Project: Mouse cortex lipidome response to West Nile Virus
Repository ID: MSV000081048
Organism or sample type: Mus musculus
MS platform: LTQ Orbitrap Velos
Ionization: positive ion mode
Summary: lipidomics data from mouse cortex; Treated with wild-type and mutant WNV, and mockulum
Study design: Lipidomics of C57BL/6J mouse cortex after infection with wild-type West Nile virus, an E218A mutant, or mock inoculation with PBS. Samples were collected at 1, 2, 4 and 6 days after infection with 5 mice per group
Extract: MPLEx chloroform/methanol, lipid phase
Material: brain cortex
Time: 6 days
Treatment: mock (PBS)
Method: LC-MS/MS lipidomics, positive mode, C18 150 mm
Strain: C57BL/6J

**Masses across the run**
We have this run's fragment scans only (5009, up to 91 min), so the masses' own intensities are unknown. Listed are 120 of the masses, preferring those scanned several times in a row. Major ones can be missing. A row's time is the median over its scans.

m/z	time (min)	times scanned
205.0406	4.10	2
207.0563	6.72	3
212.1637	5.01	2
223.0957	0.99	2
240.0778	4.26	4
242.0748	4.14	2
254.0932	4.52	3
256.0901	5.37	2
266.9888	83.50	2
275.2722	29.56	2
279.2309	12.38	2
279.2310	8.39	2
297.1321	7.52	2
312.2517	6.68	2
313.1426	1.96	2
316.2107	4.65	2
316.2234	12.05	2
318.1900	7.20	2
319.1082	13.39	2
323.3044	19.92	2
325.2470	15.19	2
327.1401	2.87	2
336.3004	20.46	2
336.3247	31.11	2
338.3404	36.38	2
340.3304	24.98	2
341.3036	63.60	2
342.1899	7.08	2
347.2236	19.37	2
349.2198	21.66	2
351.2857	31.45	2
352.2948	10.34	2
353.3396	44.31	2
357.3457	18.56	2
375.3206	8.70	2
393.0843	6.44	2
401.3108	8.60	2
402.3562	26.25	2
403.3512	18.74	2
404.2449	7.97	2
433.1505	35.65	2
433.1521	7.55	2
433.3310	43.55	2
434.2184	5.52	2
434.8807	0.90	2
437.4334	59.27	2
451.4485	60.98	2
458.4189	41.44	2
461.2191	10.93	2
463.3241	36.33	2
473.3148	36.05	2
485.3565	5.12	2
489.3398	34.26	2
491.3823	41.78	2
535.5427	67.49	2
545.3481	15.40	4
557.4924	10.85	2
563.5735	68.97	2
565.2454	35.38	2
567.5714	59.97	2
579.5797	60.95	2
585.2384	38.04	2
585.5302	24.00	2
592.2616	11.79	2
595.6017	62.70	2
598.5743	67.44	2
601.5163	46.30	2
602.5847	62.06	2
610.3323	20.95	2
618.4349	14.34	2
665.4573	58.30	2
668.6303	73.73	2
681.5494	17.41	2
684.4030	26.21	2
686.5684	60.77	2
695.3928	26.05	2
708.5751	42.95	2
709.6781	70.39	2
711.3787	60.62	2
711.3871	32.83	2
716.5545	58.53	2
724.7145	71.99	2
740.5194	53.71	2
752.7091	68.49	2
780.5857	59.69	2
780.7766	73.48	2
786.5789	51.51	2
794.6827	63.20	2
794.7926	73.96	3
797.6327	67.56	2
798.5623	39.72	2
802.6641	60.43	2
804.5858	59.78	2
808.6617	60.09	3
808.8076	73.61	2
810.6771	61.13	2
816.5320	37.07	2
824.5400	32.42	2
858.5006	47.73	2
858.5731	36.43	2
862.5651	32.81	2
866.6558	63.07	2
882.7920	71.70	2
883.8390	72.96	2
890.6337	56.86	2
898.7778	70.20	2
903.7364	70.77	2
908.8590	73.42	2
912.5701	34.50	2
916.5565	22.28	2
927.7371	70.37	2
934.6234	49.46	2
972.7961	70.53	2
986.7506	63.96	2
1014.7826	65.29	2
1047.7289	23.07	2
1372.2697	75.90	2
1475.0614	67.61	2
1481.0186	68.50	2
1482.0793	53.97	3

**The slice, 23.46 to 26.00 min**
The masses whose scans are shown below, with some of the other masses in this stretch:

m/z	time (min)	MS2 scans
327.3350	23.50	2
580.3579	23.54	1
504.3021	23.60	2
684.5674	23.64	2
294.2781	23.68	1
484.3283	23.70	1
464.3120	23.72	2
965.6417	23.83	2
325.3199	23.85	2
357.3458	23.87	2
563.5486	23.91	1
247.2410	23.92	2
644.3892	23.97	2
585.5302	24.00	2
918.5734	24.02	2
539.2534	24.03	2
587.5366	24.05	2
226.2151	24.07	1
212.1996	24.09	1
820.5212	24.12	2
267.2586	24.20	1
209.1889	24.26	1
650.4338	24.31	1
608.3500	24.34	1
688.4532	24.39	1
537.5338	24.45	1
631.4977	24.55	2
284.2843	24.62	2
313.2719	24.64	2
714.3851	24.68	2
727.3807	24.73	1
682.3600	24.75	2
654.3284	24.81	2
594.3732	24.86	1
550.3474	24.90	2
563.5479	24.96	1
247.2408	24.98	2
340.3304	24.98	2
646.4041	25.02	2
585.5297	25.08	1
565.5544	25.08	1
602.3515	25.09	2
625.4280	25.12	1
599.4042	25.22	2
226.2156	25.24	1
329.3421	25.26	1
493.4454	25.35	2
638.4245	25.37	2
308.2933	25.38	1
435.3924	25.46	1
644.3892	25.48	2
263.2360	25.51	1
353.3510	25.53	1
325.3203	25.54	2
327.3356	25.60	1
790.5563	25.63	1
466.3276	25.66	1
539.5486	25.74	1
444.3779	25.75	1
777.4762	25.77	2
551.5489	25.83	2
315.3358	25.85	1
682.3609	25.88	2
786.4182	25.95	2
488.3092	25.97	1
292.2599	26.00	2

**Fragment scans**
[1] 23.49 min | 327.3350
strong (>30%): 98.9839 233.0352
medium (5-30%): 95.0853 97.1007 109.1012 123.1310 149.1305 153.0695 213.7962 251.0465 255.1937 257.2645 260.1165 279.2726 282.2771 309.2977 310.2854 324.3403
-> Best ion formula, uncertain: C20H43N2O+. A better scan would help confirm this.

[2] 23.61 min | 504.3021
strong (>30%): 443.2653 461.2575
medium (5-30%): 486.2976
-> Best ion formula, uncertain: C23H48NNaO7P+. A better scan would help confirm this. Some main peaks are unassigned, so the spectrum may be mixed.

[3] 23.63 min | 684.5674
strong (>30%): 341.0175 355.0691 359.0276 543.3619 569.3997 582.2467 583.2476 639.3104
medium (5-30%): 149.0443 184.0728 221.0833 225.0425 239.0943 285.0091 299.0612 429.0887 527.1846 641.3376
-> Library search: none. Formula: undetermined. By mass alone: 149.0443 C5H9O5+.

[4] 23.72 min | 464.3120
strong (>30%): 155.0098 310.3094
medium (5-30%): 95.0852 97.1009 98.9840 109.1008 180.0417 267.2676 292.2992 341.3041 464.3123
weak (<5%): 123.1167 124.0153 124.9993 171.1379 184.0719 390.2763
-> Likely formula C23H46NO6P ([M+H]+, ion C23H47NO6P+). Class: Glycerophospholipids.
Peak formulas, by exact mass: 95.0852 C7H11+; 97.1009 C7H13+; 98.9840 H4O4P+; 109.1008 C8H13+; 123.1167 C9H15+; 155.0098 C3H8O5P+; 171.1379 C10H19O2+; 180.0417 C5H11NO4P+; 267.2676 C18H35O+; 292.2992 C20H38N+; 310.3094 C20H40NO+; 341.3041 C21H41O3+; 464.3123 precursor

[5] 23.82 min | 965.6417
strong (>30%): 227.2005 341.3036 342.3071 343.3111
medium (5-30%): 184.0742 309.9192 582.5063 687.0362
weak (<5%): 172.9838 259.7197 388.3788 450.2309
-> Best ion formula, uncertain: C46H97N2O14P2+. What was isolated is the M+2 isotope of that ion.

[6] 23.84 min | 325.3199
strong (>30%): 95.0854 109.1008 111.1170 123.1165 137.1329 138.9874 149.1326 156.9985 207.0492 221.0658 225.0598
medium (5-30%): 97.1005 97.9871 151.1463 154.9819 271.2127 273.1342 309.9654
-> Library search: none. Formula: undetermined. By mass alone: 123.1165 C9H15+, 111.1170 C8H15+, 109.1008 C8H13+, 97.1005 C7H13+, 95.0854 C7H11+.

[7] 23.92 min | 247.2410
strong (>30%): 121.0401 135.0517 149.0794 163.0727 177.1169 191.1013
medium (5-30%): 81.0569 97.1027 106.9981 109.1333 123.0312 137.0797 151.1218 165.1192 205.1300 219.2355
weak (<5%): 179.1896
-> Composition C18H31+; not identified further. A better scan would help confirm this. Some main peaks are unassigned, so the spectrum may be mixed.

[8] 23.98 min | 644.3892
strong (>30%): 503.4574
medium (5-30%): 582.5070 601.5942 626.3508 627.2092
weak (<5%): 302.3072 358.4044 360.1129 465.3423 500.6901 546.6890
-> Best ion formula, uncertain: C33H59NO9P+. A better scan would help confirm this.

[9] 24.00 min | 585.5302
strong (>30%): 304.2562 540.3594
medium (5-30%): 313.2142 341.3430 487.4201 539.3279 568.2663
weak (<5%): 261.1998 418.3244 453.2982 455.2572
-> Best ion formula, uncertain: C36H70N2NaO2+. This ion alone may not settle the call. Some main peaks are unassigned, so the spectrum may be mixed.

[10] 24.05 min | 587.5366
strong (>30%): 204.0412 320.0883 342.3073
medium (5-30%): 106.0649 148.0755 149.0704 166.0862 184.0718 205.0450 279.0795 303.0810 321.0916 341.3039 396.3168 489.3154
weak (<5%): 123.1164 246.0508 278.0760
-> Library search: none. Formula: undetermined. By mass alone: 166.0862 C9H12NO2+, 106.0649 C7H8N+.

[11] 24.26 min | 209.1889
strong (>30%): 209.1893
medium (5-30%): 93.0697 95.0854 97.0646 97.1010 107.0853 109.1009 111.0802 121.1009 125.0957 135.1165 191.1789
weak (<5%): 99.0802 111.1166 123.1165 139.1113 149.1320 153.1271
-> Likely formula C14H24O ([M+H]+, ion C14H25O+).
Peak formulas, by exact mass: 93.0697 C7H9+; 95.0854 C7H11+; 97.0646 C6H9O+; 97.1010 C7H13+; 99.0802 C6H11O+; 107.0853 C8H11+; 109.1009 C8H13+; 111.0802 C7H11O+; 111.1166 C8H15+; 121.1009 C9H13+; 123.1165 C9H15+; 125.0957 C8H13O+; 135.1165 C10H15+; 139.1113 C9H15O+; 149.1320 C11H17+; 153.1271 C10H17O+; 191.1789 C14H23+; 209.1893 precursor

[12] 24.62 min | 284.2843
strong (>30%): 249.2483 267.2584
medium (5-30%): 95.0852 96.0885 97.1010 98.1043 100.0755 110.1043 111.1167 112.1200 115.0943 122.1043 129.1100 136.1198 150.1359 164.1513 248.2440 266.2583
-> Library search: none. Formula: undetermined. Losses from the precursor: NH3 to 267.2584, H2O + NH3 to 249.2483.

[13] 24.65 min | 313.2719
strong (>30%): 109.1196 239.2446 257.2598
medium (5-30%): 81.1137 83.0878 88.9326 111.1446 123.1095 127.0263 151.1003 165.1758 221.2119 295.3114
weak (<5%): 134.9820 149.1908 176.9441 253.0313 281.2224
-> Composition C19H37O3+; not identified further. A better scan would help confirm this.

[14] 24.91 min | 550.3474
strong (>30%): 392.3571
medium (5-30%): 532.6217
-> Best ion formula, uncertain: C27H53NO8P+. Class: Glycerophospholipids. A better scan would help confirm this.

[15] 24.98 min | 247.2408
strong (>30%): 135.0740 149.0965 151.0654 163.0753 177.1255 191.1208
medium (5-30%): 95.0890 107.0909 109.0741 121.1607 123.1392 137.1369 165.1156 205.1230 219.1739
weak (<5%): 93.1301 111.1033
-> Composition C18H31+; not identified further. A better scan would help confirm this. Some main peaks are unassigned, so the spectrum may be mixed.

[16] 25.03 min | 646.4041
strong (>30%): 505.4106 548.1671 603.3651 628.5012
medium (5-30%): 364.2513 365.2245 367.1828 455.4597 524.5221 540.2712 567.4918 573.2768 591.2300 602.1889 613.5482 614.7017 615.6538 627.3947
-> Best ion formula, uncertain: C33H61NO9P+. A better scan would help confirm this.

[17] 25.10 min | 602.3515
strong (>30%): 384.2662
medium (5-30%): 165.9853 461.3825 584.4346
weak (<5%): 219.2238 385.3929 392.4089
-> [M+Na]+ of C34H49N3O5, probably Cn1c(=O)n(Cc2cc(C(C)(C)C)c(O)c(C(C)(C)C)c2)c(=O)n(Cc2cc(C(C)(C)C)c(O)c(C(C)(C)C)c2)c1=O. Class: Benzene and substituted derivatives. A better scan would help confirm this.
Structure candidates for C34H49N3O5 [M+Na]+, most likely first: 0.72 Cn1c(=O)n(Cc2cc(C(C)(C)C)c(O)c(C(C)(C)C)c2)c(=O)n(Cc2cc(C(C)(C)C)c(O)c(C(C)(C)C)c2)c1=O; 0.28 not listed
Peak formulas, by exact mass: 165.9853 C3HN3NaO4+

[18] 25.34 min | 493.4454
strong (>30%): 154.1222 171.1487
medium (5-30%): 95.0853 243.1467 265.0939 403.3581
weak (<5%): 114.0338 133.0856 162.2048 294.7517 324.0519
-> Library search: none. Candidate ion formulas, none certain: C29H57N4O2+, score 0.10. By mass alone: 171.1487 C9H19N2O+, 154.1222 C9H16NO+, 95.0853 C7H11+.

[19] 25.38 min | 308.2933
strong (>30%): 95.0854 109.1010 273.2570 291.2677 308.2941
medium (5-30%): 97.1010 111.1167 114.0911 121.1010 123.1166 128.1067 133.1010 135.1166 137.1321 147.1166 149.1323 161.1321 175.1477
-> Probably FA 20:2 amide, C20H37NO, as [M+H]+.
Peak formulas, by exact mass: 95.0854 C7H11+; 97.1010 C7H13+; 109.1010 C8H13+; 111.1167 C8H15+; 114.0911 C6H12NO+; 121.1010 C9H13+; 123.1166 C9H15+; 128.1067 C7H14NO+; 133.1010 C10H13+; 135.1166 C10H15+; 137.1321 C10H17+; 147.1166 C11H15+; 149.1323 C11H17+; 161.1321 C12H17+; 273.2570 C20H33+; 291.2677 C20H35O+; 308.2941 precursor

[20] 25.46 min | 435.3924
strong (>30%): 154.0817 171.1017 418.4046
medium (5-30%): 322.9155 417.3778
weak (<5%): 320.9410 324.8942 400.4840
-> Best ion formula, uncertain: C27H51N2O2+. A better scan would help confirm this. Some main peaks are unassigned, so the spectrum may be mixed.

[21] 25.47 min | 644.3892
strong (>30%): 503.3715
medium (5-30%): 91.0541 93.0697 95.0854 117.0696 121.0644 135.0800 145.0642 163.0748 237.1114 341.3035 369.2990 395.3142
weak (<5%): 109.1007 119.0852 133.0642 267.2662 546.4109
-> Best ion formula, uncertain: C33H59NO9P+.
Peak formulas, by exact mass: 91.0541 C7H7+; 93.0697 C7H9+; 95.0854 C7H11+; 109.1007 C8H13+; 117.0696 C9H9+; 121.0644 C8H9O+; 135.0800 C9H11O+; 145.0642 C10H9O+; 163.0748 C10H11O2+; 237.1114 C13H17O4+; 341.3035 C21H41O3+; 369.2990 C22H41O4+; 395.3142 C24H43O4+; 503.3715 C31H51O5+

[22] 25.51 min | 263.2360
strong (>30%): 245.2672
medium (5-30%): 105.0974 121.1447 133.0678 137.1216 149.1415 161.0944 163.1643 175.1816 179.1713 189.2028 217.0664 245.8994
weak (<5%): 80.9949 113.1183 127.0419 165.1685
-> Composition C18H31O+; not identified further. A better scan would help confirm this. Some main peaks are unassigned, so the spectrum may be mixed.

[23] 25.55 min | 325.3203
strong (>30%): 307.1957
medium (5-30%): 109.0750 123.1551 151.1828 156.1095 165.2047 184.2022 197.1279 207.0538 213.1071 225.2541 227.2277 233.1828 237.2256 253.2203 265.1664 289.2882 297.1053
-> Composition C20H41N2O+; not identified further. A better scan would help confirm this.

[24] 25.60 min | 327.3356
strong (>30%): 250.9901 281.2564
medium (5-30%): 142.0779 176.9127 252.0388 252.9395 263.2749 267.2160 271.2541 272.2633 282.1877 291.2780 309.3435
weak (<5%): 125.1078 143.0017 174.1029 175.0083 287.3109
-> Composition C20H43N2O+; not identified further. A better scan would help confirm this. Some main peaks are unassigned, so the spectrum may be mixed.

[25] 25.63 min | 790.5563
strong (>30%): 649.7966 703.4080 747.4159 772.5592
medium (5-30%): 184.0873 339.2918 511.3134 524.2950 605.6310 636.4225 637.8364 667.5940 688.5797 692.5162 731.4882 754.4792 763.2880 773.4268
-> Best ion formula, uncertain: C42H81NO10P+. A better scan would help confirm this.

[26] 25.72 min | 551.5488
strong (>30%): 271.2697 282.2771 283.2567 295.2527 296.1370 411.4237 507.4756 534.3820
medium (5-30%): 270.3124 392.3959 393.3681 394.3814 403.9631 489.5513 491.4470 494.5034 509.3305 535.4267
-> Best ion formula, uncertain: C35H71N2O2+. A better scan would help confirm this.

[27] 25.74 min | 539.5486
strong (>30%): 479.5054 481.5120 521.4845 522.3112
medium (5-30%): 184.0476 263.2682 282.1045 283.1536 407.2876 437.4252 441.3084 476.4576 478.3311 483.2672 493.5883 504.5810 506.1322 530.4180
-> Best ion formula, uncertain: C34H71N2O2+. A better scan would help confirm this.

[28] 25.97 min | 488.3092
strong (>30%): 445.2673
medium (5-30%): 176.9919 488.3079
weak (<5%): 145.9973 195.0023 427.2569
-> Probably LPE O-18:1, C23H48NO6P, as [M+Na]+.
Peak formulas, by exact mass: 176.9919 C3H7NaO5P+; 427.2569 C21H41NaO5P+; 445.2673 C21H43NaO6P+; 488.3079 precursor

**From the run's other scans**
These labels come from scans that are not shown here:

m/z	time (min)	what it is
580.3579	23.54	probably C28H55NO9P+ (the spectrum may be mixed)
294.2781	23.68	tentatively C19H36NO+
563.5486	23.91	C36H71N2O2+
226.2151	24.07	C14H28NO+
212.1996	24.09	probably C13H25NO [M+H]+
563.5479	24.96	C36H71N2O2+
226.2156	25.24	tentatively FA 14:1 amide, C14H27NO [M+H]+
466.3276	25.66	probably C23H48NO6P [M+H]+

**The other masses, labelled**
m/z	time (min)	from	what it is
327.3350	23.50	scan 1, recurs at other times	tentatively C20H43N2O+ (perhaps background, or a peak's tail)
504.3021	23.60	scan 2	tentatively C23H48NNaO7P+ (the spectrum may be mixed)
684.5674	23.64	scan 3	unlabelled
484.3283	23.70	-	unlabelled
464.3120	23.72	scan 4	probably C23H46NO6P [M+H]+
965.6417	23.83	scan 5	perhaps an isotope peak of C46H97N2O14P2+
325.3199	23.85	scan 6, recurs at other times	unlabelled (perhaps background, or a peak's tail)
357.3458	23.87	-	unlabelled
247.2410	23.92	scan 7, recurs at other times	probably C18H31+ (the spectrum may be mixed) (perhaps background, or a peak's tail)
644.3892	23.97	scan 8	tentatively C33H59NO9P+
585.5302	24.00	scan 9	tentatively C36H70N2NaO2+ (the spectrum may be mixed)
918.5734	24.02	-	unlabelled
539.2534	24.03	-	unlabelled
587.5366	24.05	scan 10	unlabelled
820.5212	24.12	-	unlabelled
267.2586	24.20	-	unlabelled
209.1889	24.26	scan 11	probably C14H24O [M+H]+
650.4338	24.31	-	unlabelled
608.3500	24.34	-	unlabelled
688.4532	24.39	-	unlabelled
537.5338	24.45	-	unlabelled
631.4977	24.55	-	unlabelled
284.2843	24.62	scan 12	unlabelled
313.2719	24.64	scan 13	probably C19H37O3+
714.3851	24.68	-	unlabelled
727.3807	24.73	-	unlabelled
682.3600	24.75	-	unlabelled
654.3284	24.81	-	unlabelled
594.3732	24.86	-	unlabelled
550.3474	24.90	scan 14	tentatively C27H53NO8P+
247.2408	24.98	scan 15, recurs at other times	probably C18H31+ (the spectrum may be mixed) (perhaps background, or a peak's tail)
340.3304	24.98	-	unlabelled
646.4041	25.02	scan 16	tentatively C33H61NO9P+
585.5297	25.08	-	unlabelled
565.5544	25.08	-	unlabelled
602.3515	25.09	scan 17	likely Cn1c(=O)n(Cc2cc(C(C)(C)C)c(O)c(C(C)(C)C)c2)c(=O)n(Cc2cc(C(C)(C)C)c(O)c(C(C)(C)C)c2)c1=O, C34H49N3O5 [M+Na]+, usually a lab contaminant
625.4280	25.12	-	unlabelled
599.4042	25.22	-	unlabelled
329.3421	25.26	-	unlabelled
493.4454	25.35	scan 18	unlabelled
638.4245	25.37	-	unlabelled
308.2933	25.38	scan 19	likely FA 20:2 amide, C20H37NO [M+H]+
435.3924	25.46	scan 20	tentatively C27H51N2O2+ (the spectrum may be mixed)
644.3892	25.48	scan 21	tentatively C33H59NO9P+
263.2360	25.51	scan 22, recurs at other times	probably C18H31O+ (the spectrum may be mixed) (perhaps background, or a peak's tail)
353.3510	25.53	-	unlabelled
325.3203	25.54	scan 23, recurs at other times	probably C20H41N2O+ (perhaps background, or a peak's tail)
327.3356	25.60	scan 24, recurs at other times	probably C20H43N2O+ (the spectrum may be mixed) (perhaps background, or a peak's tail)
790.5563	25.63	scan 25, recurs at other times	tentatively C42H81NO10P+ (perhaps background, or a peak's tail)
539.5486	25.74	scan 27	tentatively C34H71N2O2+
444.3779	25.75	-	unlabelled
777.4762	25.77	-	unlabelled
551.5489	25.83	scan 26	tentatively C35H71N2O2+
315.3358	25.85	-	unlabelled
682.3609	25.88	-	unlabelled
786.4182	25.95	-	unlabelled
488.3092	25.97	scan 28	likely LPE O-18:1, C23H48NO6P [M+Na]+
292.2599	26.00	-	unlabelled